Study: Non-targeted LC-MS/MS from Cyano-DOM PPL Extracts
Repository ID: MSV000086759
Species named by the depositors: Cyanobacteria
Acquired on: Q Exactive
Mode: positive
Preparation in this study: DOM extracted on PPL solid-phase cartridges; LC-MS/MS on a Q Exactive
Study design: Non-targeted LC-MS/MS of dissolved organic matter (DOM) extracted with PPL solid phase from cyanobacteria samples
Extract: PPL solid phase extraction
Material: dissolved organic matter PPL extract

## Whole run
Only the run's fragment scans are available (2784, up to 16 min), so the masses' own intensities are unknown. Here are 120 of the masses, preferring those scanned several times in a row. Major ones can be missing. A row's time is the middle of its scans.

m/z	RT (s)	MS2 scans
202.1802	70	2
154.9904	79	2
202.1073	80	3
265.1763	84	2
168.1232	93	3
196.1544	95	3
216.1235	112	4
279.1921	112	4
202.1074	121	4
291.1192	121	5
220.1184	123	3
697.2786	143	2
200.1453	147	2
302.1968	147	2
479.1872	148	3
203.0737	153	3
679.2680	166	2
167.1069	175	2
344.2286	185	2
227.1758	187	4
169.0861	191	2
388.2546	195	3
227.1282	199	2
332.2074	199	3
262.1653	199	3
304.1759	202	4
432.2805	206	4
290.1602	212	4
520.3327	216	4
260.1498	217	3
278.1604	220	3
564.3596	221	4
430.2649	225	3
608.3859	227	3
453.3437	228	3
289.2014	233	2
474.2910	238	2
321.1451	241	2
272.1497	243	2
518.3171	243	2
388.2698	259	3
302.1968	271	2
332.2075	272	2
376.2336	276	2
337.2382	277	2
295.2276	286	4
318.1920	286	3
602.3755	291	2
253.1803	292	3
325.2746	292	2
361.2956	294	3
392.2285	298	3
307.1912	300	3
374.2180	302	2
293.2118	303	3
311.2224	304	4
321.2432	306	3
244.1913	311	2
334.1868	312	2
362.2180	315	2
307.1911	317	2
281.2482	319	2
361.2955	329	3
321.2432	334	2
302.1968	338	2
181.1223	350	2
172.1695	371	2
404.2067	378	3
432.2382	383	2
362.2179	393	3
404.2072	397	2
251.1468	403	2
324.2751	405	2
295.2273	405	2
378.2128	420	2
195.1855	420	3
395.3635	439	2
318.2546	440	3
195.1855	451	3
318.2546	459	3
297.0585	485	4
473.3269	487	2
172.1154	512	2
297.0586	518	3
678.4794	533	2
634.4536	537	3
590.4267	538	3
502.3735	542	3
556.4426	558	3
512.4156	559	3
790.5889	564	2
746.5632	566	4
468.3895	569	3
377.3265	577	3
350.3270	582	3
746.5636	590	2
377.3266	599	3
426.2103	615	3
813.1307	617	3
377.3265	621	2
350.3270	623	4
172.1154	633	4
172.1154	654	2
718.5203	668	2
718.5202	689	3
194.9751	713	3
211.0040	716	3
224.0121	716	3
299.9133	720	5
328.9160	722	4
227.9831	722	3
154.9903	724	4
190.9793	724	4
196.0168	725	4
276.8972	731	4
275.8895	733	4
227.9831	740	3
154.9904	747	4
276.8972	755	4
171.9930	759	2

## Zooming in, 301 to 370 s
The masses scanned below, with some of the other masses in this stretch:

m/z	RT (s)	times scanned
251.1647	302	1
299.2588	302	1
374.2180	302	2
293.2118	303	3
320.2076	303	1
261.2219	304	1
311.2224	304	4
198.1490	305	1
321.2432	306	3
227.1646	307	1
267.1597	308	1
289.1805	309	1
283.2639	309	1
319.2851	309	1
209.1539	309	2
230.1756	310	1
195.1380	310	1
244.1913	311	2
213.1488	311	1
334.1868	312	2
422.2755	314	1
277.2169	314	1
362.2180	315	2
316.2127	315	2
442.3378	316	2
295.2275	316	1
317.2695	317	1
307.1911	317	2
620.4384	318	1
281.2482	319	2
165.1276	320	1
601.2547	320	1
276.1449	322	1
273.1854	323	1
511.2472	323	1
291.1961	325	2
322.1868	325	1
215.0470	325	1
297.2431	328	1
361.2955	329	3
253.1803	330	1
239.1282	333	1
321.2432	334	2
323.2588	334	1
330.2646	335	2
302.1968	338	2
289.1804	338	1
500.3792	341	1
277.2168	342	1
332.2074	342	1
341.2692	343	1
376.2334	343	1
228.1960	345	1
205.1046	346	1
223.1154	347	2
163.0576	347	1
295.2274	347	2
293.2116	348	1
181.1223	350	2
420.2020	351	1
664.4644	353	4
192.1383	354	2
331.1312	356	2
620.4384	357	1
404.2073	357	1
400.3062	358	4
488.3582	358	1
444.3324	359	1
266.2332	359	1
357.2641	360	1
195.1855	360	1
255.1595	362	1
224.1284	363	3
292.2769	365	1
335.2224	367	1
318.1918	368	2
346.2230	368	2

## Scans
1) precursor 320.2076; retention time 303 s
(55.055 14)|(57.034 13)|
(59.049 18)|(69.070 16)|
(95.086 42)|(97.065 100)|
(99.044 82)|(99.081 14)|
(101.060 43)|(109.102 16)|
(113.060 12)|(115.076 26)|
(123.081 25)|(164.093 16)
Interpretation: Likely formula C15H26O6 ([M+NH4]+, ion C15H30NO6+). (p = 0.93).
Peaks: 55.055 C4H7+; 57.034 C3H5O+; 59.049 C3H7O+; 69.070 C5H9+; 95.086 C7H11+; 97.065 C6H9O+; 99.044 C5H7O2+; 99.081 C6H11O+; 101.060 C5H9O2+; 109.102 C8H13+; 113.060 C6H9O2+; 115.076 C6H11O2+; 123.081 C8H11O+; 164.093 C6H14NO4+ loss of C9H16O2
Ranked candidates for C15H26O6 [M+NH4]+: 23% CC1(C)OCC(C2OC(C)(C)OC2C2COC(C)(C)O2)O1; 4% CC1(C)OCC(C2OC(C)(C)OC3COC(C)(C)OC32)O1; 73% none of these

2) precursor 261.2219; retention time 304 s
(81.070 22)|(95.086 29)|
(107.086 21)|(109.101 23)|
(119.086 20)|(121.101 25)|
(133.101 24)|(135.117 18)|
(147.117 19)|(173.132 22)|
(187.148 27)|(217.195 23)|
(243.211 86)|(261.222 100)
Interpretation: Composition C18H29O+; not identified further. (p = 1.00).
Peaks: 81.070 C6H9+ loss of C12H20O; 95.086 C7H11+ loss of C11H18O; 107.086 C8H11+ loss of C10H18O; 109.101 C8H13+ loss of C10H16O; 119.086 C9H11+ loss of C9H18O; 121.101 C9H13+ loss of C9H16O; 133.101 C10H13+ loss of C8H16O; 135.117 C10H15+ loss of C8H14O; 147.117 C11H15+ loss of C7H14O; 173.132 C13H17+ loss of C5H12O; 187.148 C14H19+ loss of C4H10O; 217.195 C16H25+ loss of C2H4O; 243.211 C18H27+ loss of H2O; 261.222 precursor

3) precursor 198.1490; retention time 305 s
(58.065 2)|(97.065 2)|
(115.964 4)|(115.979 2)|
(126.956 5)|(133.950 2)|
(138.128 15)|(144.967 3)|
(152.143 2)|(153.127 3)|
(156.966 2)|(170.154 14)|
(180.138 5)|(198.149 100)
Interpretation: Composition C11H20NO2+; not identified further. (p = 0.98).
Peaks: 58.065 C3H8N+ loss of C8H12O2; 97.065 C6H9O+ loss of C5H11NO; 138.128 C9H16N+ loss of C2H4O2; 152.143 C10H18N+ loss of CH2O2; 153.127 C10H17O+ loss of CH3NO; 170.154 C10H20NO+ loss of CO; 180.138 C11H18NO+ loss of H2O; 198.149 precursor

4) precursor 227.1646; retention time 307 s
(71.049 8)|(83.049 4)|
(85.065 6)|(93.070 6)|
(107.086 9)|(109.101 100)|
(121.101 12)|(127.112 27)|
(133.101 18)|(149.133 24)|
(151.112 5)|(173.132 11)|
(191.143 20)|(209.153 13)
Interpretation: Likely formula C13H22O3 ([M+H]+, ion C13H23O3+). (p = 0.92).
Peaks: 71.049 C4H7O+ loss of C9H16O2; 85.065 C5H9O+ loss of C8H14O2; 93.070 C7H9+ loss of C6H14O3; 107.086 C8H11+ loss of C5H12O3; 109.101 C8H13+ loss of C5H10O3; 121.101 C9H13+ loss of C4H10O3; 127.112 C8H15O+ loss of C5H8O2; 133.101 C10H13+; 149.133 C11H17+ loss of C2H6O3; 151.112 C10H15O+ loss of C3H8O2; 173.132 C13H17+ loss of 3 H2O; 191.143 C13H19O+ loss of 2 H2O; 209.153 C13H21O2+ loss of H2O

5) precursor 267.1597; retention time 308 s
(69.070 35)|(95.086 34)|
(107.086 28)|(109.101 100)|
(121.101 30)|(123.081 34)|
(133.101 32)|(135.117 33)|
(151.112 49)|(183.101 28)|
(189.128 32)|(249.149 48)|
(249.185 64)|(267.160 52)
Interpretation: Composition C15H23O4+; not identified further. (p = 1.00).
Peaks: 69.070 C5H9+ loss of C10H14O4; 95.086 C7H11+ loss of C8H12O4; 107.086 C8H11+ loss of C7H12O4; 109.101 C8H13+ loss of C7H10O4; 121.101 C9H13+ loss of C6H10O4; 123.081 C8H11O+ loss of C7H12O3; 133.101 C10H13+ loss of C5H10O4; 135.117 C10H15+ loss of C5H8O4; 151.112 C10H15O+ loss of C5H8O3; 183.101 C10H15O3+ loss of C5H8O; 189.128 C13H17O+ loss of C2H6O3; 249.149 C15H21O3+ loss of H2O; 267.160 precursor

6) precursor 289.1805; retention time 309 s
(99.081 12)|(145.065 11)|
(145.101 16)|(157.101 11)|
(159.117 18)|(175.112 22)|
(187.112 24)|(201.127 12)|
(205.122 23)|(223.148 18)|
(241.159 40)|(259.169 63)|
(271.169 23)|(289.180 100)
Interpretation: Composition C18H25O3+; not identified further. (p = 1.00).
Peaks: 99.081 C6H11O+ loss of C12H14O2; 145.065 C10H9O+ loss of C8H16O2; 145.101 C11H13+ loss of C7H12O3; 157.101 C12H13+ loss of C6H12O3; 159.117 C12H15+ loss of C6H10O3; 175.112 C12H15O+ loss of C6H10O2; 187.112 C13H15O+ loss of C5H10O2; 201.127 C14H17O+ loss of C4H8O2; 205.122 C13H17O2+ loss of C5H8O; 223.148 C17H19+; 241.159 C17H21O+ loss of CH4O2; 259.169 C17H23O2+ loss of CH2O; 271.169 C18H23O2+ loss of H2O; 289.180 precursor

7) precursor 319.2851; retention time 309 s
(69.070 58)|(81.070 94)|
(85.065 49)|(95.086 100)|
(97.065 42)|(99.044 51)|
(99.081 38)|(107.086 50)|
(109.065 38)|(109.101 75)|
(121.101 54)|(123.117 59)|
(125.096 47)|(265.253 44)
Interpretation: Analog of FA 18:1;O2; mass difference +4.0313, +H4. So [M+H]+ of C18H38O4. Treat the relationship as a lead only.
Peaks: 69.070 C5H9+; 81.070 C6H9+; 85.065 C5H9O+; 95.086 C7H11+; 97.065 C6H9O+; 107.086 C8H11+; 109.101 C8H13+; 121.101 C9H13+; 123.117 C9H15+; 125.096 C8H13O+; 265.253 C18H33O+ loss of 3 H2O

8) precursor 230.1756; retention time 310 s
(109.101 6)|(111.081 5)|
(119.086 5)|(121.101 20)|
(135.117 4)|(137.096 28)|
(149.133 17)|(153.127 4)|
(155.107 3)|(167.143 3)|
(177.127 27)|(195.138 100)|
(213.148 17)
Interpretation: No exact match. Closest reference: 2-((1S)-1-Hydroxypentyl)-4-methoxy-2,3-dihydropyran-6-one, CCCCC(O)C1CC(OC)=CC(=O)O1 ([M+NH4]+ 232.1543), shifted by -1.9793 (+CH2 -O). That gives C12H20O3 ([M+NH4]+). The scaffold is a hypothesis.
Peaks: 109.101 C8H13+ loss of C4H11NO3; 111.081 C7H11O+ loss of C5H13NO2; 119.086 C9H11+; 121.101 C9H13+; 135.117 C10H15+; 137.096 C9H13O+; 149.133 C11H17+; 153.127 C10H17O+ loss of C2H7NO2; 155.107 C9H15O2+ loss of C3H9NO; 167.143 C11H19O+ loss of CH5NO2; 177.127 C12H17O+ loss of 2 H2O + NH3; 195.138 C12H19O2+ loss of H2O + NH3; 213.148 C12H21O3+ loss of NH3

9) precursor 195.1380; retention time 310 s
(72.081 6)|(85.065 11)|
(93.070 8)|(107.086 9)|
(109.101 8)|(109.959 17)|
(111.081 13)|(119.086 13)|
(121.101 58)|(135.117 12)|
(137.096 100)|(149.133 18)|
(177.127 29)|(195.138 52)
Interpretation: Comes out with scan 8, and together they fit one molecule, C12H20O3, as [M+NH4]+ there and [M+H-H2O]+ here. That would make the ion C12H19O2+.
Peaks: 85.065 C5H9O+ loss of C7H10O; 93.070 C7H9+ loss of C5H10O2; 107.086 C8H11+ loss of C4H8O2; 109.101 C8H13+ loss of C4H6O2; 111.081 C7H11O+ loss of C5H8O; 119.086 C9H11+ loss of C3H8O2; 121.101 C9H13+ loss of C3H6O2; 135.117 C10H15+ loss of C2H4O2; 137.096 C9H13O+ loss of C3H6O; 149.133 C11H17+ loss of CH2O2; 177.127 C12H17O+ loss of H2O; 195.138 precursor

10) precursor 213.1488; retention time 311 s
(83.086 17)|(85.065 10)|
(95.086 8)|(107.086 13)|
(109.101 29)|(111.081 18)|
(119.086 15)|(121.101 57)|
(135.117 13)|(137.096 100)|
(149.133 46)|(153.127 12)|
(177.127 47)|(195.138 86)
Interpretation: Comes out with scan 8, and the two masses fit one molecule, C12H20O3, as [M+NH4]+ there and [M+H]+ here. That would make the ion C12H21O3+.
Peaks: 83.086 C6H11+ loss of C6H10O3; 85.065 C5H9O+ loss of C7H12O2; 95.086 C7H11+ loss of C5H10O3; 107.086 C8H11+ loss of C4H10O3; 109.101 C8H13+ loss of C4H8O3; 111.081 C7H11O+ loss of C5H10O2; 119.086 C9H11+; 121.101 C9H13+ loss of C3H8O3; 135.117 C10H15+ loss of C2H6O3; 137.096 C9H13O+ loss of C3H8O2; 149.133 C11H17+ loss of CH2O2 + H2O; 153.127 C10H17O+ loss of C2H4O2; 177.127 C12H17O+ loss of 2 H2O; 195.138 C12H19O2+ loss of H2O

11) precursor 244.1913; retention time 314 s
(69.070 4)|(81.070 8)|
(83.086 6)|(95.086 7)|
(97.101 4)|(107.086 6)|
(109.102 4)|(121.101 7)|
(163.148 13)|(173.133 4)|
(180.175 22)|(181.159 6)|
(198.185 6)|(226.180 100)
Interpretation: Comes out with scan 4, and together they fit one molecule, C13H22O3, as [M+H]+ there and [M+NH4]+ here. The ion is then C13H26NO3+.
Peaks: 81.070 C6H9+ loss of C7H17NO3; 83.086 C6H11+ loss of C7H15NO3; 95.086 C7H11+ loss of C6H15NO3; 97.101 C7H13+ loss of C6H13NO3; 107.086 C8H11+; 121.101 C9H13+; 163.148 C12H19+; 173.133 C13H17+; 180.175 C12H22N+ loss of CH2O2 + H2O; 181.159 C12H21O+ loss of CH5NO2; 198.185 C12H24NO+ loss of CH2O2; 226.180 C13H24NO2+ loss of H2O
Ranked candidates for C13H25NO3 [M+H]+: 21% 13-amino-13-oxotridecanoic acid, NC(=O)CCCCCCCCCCCC(=O)O (in silico); 79% none of these

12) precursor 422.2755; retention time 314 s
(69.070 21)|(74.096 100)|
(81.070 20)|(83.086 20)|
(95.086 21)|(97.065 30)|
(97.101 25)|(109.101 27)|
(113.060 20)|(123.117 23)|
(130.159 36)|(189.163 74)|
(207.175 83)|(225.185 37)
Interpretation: Composition C20H40NO8+; not identified further. (p = 1.00).
Peaks: 69.070 C5H9+; 81.070 C6H9+; 83.086 C6H11+; 95.086 C7H11+; 97.065 C6H9O+; 97.101 C7H13+; 109.101 C8H13+; 113.060 C6H9O2+; 123.117 C9H15+; 189.163 C14H21+; 207.175 C14H23O+; 225.185 C14H25O2+ loss of C6H15NO6

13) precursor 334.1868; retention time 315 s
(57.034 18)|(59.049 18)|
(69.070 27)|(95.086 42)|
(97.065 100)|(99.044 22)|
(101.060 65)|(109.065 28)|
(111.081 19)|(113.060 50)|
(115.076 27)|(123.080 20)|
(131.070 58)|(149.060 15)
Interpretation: Likely formula C15H24O7 ([M+NH4]+, ion C15H28NO7+). (p = 0.91).
Peaks: 57.034 C3H5O+; 59.049 C3H7O+; 69.070 C5H9+; 95.086 C7H11+; 97.065 C6H9O+; 99.044 C5H7O2+; 101.060 C5H9O2+; 109.065 C7H9O+; 111.081 C7H11O+; 113.060 C6H9O2+; 115.076 C6H11O2+; 123.080 C8H11O+; 131.070 C6H11O3+; 149.060 C9H9O2+
Ranked candidates for C15H24O7 [M+NH4]+: 11% CC1(C)OCC(C2OC(C)(C)OC2C2OC(C)(C)OC2=O)O1; 89% none of these

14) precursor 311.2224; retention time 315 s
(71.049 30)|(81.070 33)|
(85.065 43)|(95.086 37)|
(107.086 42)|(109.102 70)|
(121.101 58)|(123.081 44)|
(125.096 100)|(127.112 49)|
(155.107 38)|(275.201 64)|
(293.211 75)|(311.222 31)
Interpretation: Composition C18H31O4+; not identified further. (p = 1.00).
Peaks: 71.049 C4H7O+; 81.070 C6H9+; 85.065 C5H9O+; 95.086 C7H11+; 107.086 C8H11+; 109.102 C8H13+; 121.101 C9H13+ loss of C9H18O4; 123.081 C8H11O+ loss of C10H20O3; 125.096 C8H13O+ loss of C10H18O3; 127.112 C8H15O+ loss of C10H16O3; 155.107 C9H15O2+ loss of C9H16O2; 275.201 C18H27O2+ loss of 2 H2O; 293.211 C18H29O3+ loss of H2O; 311.222 precursor

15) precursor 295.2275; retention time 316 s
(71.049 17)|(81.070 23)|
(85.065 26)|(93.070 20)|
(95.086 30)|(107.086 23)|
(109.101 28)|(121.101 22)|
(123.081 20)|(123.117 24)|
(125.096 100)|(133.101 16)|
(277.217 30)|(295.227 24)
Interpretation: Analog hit: 1-methyl-4-(6-methylhept-5-en-2-yl)-2,3-dioxabicyclo[2.2.2]oct-5-ene | CC(C)=CCCC(C)C12C=CC(C)(CC1)OO2 | [M+H]+ | delta +58.0419 | +C3H6O. Likely C18H30O3, observed as [M+H]+. The formula is firmer than the structure.
Peaks: 71.049 C4H7O+; 81.070 C6H9+; 85.065 C5H9O+; 93.070 C7H9+; 95.086 C7H11+; 107.086 C8H11+ loss of C10H20O3; 109.101 C8H13+ loss of C10H18O3; 121.101 C9H13+ loss of C9H18O3; 123.081 C8H11O+ loss of C10H20O2; 123.117 C9H15+ loss of C9H16O3; 125.096 C8H13O+ loss of C10H18O2; 133.101 C10H13+ loss of C8H18O3; 277.217 C18H29O2+ loss of H2O; 295.227 precursor

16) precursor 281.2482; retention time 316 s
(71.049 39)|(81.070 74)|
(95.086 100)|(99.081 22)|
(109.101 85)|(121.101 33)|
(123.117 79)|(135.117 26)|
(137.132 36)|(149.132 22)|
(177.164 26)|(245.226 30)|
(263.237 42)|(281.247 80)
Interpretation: Composition C18H33O2+; not identified further. (p = 1.00).
Peaks: 71.049 C4H7O+; 81.070 C6H9+; 95.086 C7H11+ loss of C11H22O2; 99.081 C6H11O+ loss of C12H22O; 109.101 C8H13+ loss of C10H20O2; 121.101 C9H13+ loss of C9H20O2; 123.117 C9H15+ loss of C9H18O2; 135.117 C10H15+ loss of C8H18O2; 137.132 C10H17+ loss of C8H16O2; 149.132 C11H17+ loss of C7H16O2; 177.164 C13H21+ loss of C5H12O2; 245.226 C18H29+ loss of 2 H2O; 263.237 C18H31O+ loss of H2O; 281.247 precursor

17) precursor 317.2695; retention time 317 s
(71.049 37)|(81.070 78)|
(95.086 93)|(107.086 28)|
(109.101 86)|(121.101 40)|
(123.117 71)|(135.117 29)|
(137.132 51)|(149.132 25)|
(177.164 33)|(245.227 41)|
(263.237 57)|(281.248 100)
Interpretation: Likely formula C18H36O4 ([M+H]+, ion C18H37O4+). (p = 0.96).
Peaks: 71.049 C4H7O+; 81.070 C6H9+; 95.086 C7H11+; 107.086 C8H11+; 109.101 C8H13+; 121.101 C9H13+; 123.117 C9H15+; 135.117 C10H15+; 137.132 C10H17+; 149.132 C11H17+; 245.227 C18H29+; 263.237 C18H31O+ loss of 3 H2O; 281.248 C18H33O2+ loss of 2 H2O

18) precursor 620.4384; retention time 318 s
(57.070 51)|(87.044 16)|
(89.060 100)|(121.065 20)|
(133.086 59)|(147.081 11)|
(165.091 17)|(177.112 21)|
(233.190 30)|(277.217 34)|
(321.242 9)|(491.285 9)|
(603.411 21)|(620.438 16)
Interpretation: Composition C32H62NO10+; not identified further. (p = 1.00).
Peaks: 57.070 C4H9+; 87.044 C4H7O2+; 89.060 C4H9O2+; 121.065 C8H9O+; 133.086 C6H13O3+; 147.081 C10H11O+; 165.091 C10H13O2+; 177.112 C8H17O4+; 233.190 C16H25O+; 277.217 C18H29O2+; 321.242 C20H33O3+; 491.285 C24H43O10+ loss of C8H19N; 603.411 C32H59O10+ loss of NH3; 620.438 precursor

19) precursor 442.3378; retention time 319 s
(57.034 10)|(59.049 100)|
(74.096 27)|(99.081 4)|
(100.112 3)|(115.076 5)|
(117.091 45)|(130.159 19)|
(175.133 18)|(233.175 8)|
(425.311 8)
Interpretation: Composition C21H48NO8+; not identified further. (p = 0.97). Likely class: Organooxygen compounds.
Peaks: 57.034 C3H5O+; 59.049 C3H7O+; 115.076 C6H11O2+; 117.091 C6H13O2+; 175.133 C9H19O3+; 233.175 C12H25O4+; 425.311 C21H45O8+ loss of NH3

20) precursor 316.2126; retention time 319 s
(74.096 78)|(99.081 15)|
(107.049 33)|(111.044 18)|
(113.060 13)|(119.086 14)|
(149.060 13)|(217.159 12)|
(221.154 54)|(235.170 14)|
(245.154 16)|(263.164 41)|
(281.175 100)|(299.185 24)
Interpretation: Composition C16H30NO5+; not identified further. (p = 1.00).
Peaks: 99.081 C6H11O+; 107.049 C7H7O+; 111.044 C6H7O2+; 113.060 C6H9O2+; 119.086 C9H11+; 149.060 C9H9O2+; 217.159 C15H21O+; 221.154 C14H21O2+; 235.170 C15H23O2+; 245.154 C16H21O2+; 263.164 C16H23O3+ loss of 2 H2O + NH3; 281.175 C16H25O4+ loss of H2O + NH3; 299.185 C16H27O5+ loss of NH3

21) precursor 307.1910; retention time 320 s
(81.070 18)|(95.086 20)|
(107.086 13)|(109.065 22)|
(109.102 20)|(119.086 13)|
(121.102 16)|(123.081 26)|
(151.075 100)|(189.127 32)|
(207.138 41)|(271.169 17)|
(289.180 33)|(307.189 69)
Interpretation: Composition C18H27O4+; not identified further. (p = 0.96).
Peaks: 81.070 C6H9+; 95.086 C7H11+; 107.086 C8H11+; 109.065 C7H9O+ loss of C11H18O3; 109.102 C8H13+ loss of C10H14O4; 119.086 C9H11+ loss of C9H16O4; 121.102 C9H13+ loss of C9H14O4; 123.081 C8H11O+ loss of C10H16O3; 151.075 C9H11O2+ loss of C9H16O2; 189.127 C13H17O+ loss of C5H10O3; 207.138 C13H19O2+ loss of C5H8O2; 271.169 C18H23O2+ loss of 2 H2O; 289.180 C18H25O3+ loss of H2O; 307.189 precursor

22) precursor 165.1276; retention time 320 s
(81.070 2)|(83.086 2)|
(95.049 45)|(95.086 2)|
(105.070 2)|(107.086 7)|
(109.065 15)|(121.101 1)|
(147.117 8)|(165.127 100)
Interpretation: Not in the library, but it fragments like Cashmeran (CC1C(C)(C)C2=C(C(=O)CCC2)C1(C)C) offset by -42.0470 = -C3H6. Formula C11H16O, [M+H]+. The link is tentative.
Peaks: 81.070 C6H9+ loss of C5H8O; 95.049 C6H7O+ loss of C5H10; 95.086 C7H11+ loss of C4H6O; 105.070 C8H9+ loss of C3H8O; 107.086 C8H11+ loss of C3H6O; 109.065 C7H9O+ loss of C4H8; 121.101 C9H13+ loss of C2H4O; 147.117 C11H15+ loss of H2O; 165.127 precursor

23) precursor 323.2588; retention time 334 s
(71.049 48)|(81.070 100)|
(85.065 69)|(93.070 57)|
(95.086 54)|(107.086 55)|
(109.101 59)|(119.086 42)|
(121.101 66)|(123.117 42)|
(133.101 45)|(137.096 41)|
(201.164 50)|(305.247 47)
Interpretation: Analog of Androstane-3,17-diol (CC12CCC3C(CCC4CC(O)CCC43C)C1CCC2O); mass difference +30.0106, +CH2O. Likely C20H34O3, observed as [M+H]+. The scaffold is a hypothesis.
Peaks: 71.049 C4H7O+; 81.070 C6H9+; 85.065 C5H9O+; 93.070 C7H9+; 95.086 C7H11+; 107.086 C8H11+; 109.101 C8H13+; 119.086 C9H11+; 121.101 C9H13+; 123.117 C9H15+; 133.101 C10H13+ loss of C10H22O3; 137.096 C9H13O+ loss of C11H22O2; 305.247 C20H33O2+ loss of H2O

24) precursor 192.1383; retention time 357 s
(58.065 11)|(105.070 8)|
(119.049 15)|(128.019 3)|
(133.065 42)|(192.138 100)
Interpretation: Composition C12H18NO+; not identified further. (p = 0.91).
Peaks: 58.065 C3H8N+ loss of C9H10O; 105.070 C8H9+ loss of C4H9NO; 119.049 C8H7O+ loss of C4H11N; 133.065 C9H9O+ loss of C3H9N; 192.138 precursor

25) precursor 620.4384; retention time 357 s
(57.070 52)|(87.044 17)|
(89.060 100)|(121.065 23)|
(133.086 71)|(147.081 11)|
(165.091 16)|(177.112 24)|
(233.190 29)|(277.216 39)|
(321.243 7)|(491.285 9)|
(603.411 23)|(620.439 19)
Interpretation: Composition C32H62NO10+; not identified further. (p = 1.00).
Peaks: 57.070 C4H9+; 87.044 C4H7O2+; 89.060 C4H9O2+; 121.065 C8H9O+; 133.086 C6H13O3+; 147.081 C10H11O+; 165.091 C10H13O2+; 177.112 C8H17O4+; 233.190 C16H25O+; 277.216 C18H29O2+; 321.243 C20H33O3+; 491.285 C24H43O10+ loss of C8H19N; 603.411 C32H59O10+ loss of NH3; 620.439 precursor

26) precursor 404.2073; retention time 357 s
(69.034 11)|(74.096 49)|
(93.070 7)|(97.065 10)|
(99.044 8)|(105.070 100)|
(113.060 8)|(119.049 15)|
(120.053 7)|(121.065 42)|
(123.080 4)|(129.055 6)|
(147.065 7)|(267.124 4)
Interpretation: Composition C22H30NO6+; not identified further. (p = 0.96).
Peaks: 69.034 C4H5O+; 93.070 C7H9+; 97.065 C6H9O+; 99.044 C5H7O2+; 105.070 C8H9+; 113.060 C6H9O2+; 119.049 C8H7O+; 121.065 C8H9O+; 123.080 C8H11O+; 129.055 C6H9O3+; 147.065 C6H11O4+; 267.124 C14H19O5+ loss of C8H11NO

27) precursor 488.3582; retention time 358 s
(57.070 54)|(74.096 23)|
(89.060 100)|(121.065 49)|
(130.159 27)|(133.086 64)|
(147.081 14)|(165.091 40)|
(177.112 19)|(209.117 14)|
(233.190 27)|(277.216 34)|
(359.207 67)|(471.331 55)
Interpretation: Composition C26H50NO7+; not identified further. (p = 1.00). Likely class: Benzene and substituted derivatives.
Peaks: 57.070 C4H9+; 121.065 C8H9O+; 147.081 C10H11O+; 165.091 C10H13O2+; 209.117 C12H17O3+; 233.190 C16H25O+; 359.207 C18H31O7+ loss of C8H19N; 471.331 C26H47O7+ loss of NH3

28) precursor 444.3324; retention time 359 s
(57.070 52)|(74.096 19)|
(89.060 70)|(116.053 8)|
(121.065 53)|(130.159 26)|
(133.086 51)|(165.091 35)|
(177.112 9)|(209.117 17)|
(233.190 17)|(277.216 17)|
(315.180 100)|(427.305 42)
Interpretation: Composition C24H46NO6+; not identified further. (p = 1.00). Likely class: Benzene and substituted derivatives.
Peaks: 57.070 C4H9+; 121.065 C8H9O+; 165.091 C10H13O2+; 209.117 C12H17O3+; 233.190 C16H25O+; 315.180 C16H27O6+ loss of C8H19N; 427.305 C24H43O6+ loss of NH3

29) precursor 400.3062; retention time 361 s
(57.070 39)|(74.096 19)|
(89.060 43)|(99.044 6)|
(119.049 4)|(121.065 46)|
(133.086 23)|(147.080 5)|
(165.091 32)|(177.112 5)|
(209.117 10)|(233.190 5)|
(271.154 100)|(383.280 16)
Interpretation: Composition C22H42NO5+; not identified further. (p = 1.00). Likely class: Benzene and substituted derivatives.
Peaks: 57.070 C4H9+; 99.044 C5H7O2+; 119.049 C8H7O+; 121.065 C8H9O+; 147.080 C10H11O+; 165.091 C10H13O2+; 209.117 C12H17O3+; 271.154 C14H23O5+ loss of C8H19N; 383.280 C22H39O5+ loss of NH3

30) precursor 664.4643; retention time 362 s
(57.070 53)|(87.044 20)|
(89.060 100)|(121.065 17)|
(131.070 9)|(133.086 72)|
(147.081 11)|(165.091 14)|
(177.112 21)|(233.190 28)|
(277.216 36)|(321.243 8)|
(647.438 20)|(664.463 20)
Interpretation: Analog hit: Nonoxynol-9 | CCCCCCCCCc1ccc(OCCOCCOCCOCCOCCOCCOCCOCCOCCO)cc1 | [M+NH4]+ | delta +30.0106 | +CH2O. That gives C34H62O11 ([M+NH4]+). Treat the relationship as a lead only.
Peaks: 57.070 C4H9+; 87.044 C4H7O2+; 89.060 C4H9O2+; 121.065 C8H9O+; 131.070 C6H11O3+; 133.086 C6H13O3+; 147.081 C10H11O+; 165.091 C10H13O2+; 177.112 C8H17O4+; 277.216 C18H29O2+; 321.243 C20H33O3+; 647.438 C34H63O11+ loss of NH3; 664.463 precursor

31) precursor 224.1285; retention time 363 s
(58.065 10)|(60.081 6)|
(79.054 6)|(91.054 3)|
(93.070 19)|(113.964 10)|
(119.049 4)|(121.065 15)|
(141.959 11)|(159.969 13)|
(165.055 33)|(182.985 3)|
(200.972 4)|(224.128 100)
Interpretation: Composition C12H18NO3+; not identified further. (p = 1.00).
Peaks: 58.065 C3H8N+ loss of C9H10O3; 60.081 C3H10N+ loss of C9H8O3; 79.054 C6H7+ loss of C6H11NO3; 91.054 C7H7+ loss of C5H11NO3; 93.070 C7H9+ loss of C5H9NO3; 119.049 C8H7O+ loss of C4H11NO2; 121.065 C8H9O+ loss of C4H9NO2; 165.055 C9H9O3+ loss of C3H9N; 224.128 precursor

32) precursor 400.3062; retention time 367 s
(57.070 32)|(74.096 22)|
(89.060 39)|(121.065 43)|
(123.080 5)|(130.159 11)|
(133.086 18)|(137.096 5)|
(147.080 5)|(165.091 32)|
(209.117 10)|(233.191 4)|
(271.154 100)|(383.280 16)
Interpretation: Composition C22H42NO5+; not identified further. (p = 1.00). Likely class: Benzene and substituted derivatives.
Peaks: 57.070 C4H9+; 121.065 C8H9O+; 123.080 C8H11O+; 137.096 C9H13O+; 147.080 C10H11O+; 165.091 C10H13O2+; 209.117 C12H17O3+; 271.154 C14H23O5+ loss of C8H19N; 383.280 C22H39O5+ loss of NH3

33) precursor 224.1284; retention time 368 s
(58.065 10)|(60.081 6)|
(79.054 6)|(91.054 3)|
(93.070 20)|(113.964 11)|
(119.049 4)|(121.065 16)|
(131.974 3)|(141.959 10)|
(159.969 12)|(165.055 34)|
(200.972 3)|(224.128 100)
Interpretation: Composition C12H18NO3+; not identified further. (p = 1.00).
Peaks: 58.065 C3H8N+ loss of C9H10O3; 60.081 C3H10N+ loss of C9H8O3; 79.054 C6H7+ loss of C6H11NO3; 91.054 C7H7+ loss of C5H11NO3; 93.070 C7H9+ loss of C5H9NO3; 119.049 C8H7O+ loss of C4H11NO2; 121.065 C8H9O+ loss of C4H9NO2; 165.055 C9H9O3+ loss of C3H9N; 224.128 precursor

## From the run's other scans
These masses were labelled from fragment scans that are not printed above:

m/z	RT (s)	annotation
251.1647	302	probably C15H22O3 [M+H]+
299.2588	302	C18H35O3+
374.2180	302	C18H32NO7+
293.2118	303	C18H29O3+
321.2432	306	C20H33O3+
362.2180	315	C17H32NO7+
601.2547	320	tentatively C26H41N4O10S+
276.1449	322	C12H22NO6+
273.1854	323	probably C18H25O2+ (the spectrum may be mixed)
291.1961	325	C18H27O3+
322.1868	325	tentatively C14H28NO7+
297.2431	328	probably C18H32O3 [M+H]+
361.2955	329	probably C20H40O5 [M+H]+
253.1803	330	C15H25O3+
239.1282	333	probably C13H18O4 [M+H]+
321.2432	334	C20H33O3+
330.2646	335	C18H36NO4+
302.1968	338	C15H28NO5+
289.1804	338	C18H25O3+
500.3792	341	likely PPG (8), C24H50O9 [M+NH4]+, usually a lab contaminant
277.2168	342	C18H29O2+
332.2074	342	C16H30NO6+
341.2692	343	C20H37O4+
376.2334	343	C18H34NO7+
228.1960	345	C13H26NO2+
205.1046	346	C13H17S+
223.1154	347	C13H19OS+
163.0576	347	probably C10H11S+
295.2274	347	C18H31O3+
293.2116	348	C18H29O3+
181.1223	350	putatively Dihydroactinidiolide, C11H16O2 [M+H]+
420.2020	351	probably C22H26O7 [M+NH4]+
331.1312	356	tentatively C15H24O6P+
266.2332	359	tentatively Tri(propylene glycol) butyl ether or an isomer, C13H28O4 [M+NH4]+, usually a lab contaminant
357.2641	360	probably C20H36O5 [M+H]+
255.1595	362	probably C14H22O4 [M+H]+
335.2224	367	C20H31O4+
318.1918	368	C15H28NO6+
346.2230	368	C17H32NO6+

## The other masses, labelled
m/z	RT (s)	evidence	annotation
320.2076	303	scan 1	probably C15H26O6 [M+NH4]+
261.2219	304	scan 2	C18H29O+
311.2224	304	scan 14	C18H31O4+
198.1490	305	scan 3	C11H20NO2+
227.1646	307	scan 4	probably C13H22O3 [M+H]+
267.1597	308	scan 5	C15H23O4+
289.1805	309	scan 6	C18H25O3+
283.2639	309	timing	probably [M+H-2H2O]+ of the molecule that gives 319.2851 (C18H38O4)
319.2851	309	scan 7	probably C18H38O4 [M+H]+
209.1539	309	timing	probably [M+H-H2O]+ of the molecule that gives 227.1646 (C13H22O3)
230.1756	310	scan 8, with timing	probably [M+NH4]+ of the molecule that gives 213.1488 (C12H20O3)
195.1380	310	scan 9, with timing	probably [M+H-H2O]+ of the molecule that gives 213.1488 (C12H20O3)
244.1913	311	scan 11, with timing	probably [M+NH4]+ of the molecule that gives 227.1646 (C13H22O3)
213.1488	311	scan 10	probably C12H20O3 [M+H]+
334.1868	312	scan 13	probably C15H24O7 [M+NH4]+
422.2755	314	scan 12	C20H40NO8+
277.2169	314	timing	probably [M+H-H2O]+ of the molecule that gives 295.2275 (C18H30O3)
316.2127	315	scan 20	C16H30NO5+
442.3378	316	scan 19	C21H48NO8+
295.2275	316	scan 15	probably C18H30O3 [M+H]+
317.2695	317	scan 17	probably C18H36O4 [M+H]+
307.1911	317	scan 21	C18H27O4+
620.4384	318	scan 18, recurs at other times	C32H62NO10+ (perhaps background, or a peak's tail)
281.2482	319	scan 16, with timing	probably [M+H-2H2O]+ of the molecule that gives 317.2695 (C18H36O4)
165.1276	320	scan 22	probably C11H16O [M+H]+
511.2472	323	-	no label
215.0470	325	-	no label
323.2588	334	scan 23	probably C20H34O3 [M+H]+
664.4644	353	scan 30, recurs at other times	probably C34H62O11 [M+NH4]+ (perhaps background, or a peak's tail)
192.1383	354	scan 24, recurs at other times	C12H18NO+ (perhaps background, or a peak's tail)
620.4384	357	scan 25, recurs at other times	C32H62NO10+ (perhaps background, or a peak's tail)
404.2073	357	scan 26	C22H30NO6+
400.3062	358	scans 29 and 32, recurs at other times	C22H42NO5+ (perhaps background, or a peak's tail)
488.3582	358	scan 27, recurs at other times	C26H50NO7+ (perhaps background, or a peak's tail)
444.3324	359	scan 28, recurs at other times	C24H46NO6+ (perhaps background, or a peak's tail)
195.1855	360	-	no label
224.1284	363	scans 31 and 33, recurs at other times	C12H18NO3+ (perhaps background, or a peak's tail)
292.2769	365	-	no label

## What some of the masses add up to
- At 307 s, 3 masses probably come from one molecule, C13H22O3: 227.1646 [M+H]+, 244.1913 [M+NH4]+ and 209.1539 [M+H-H2O]+.
- At 309 s, 2 masses probably come from one molecule, C18H38O4: 319.2851 [M+H]+ and 283.2639 [M+H-2H2O]+.
- At 311 s, 3 masses probably come from one molecule, C12H20O3: 213.1488 [M+H]+, 230.1756 [M+NH4]+ and 195.1380 [M+H-H2O]+.
- At 316 s, 2 masses probably come from one molecule, C18H30O3: 295.2275 [M+H]+ and 277.2169 [M+H-H2O]+.
- At 317 s, 2 masses probably come from one molecule, C18H36O4: 317.2695 [M+H]+ and 281.2482 [M+H-2H2O]+.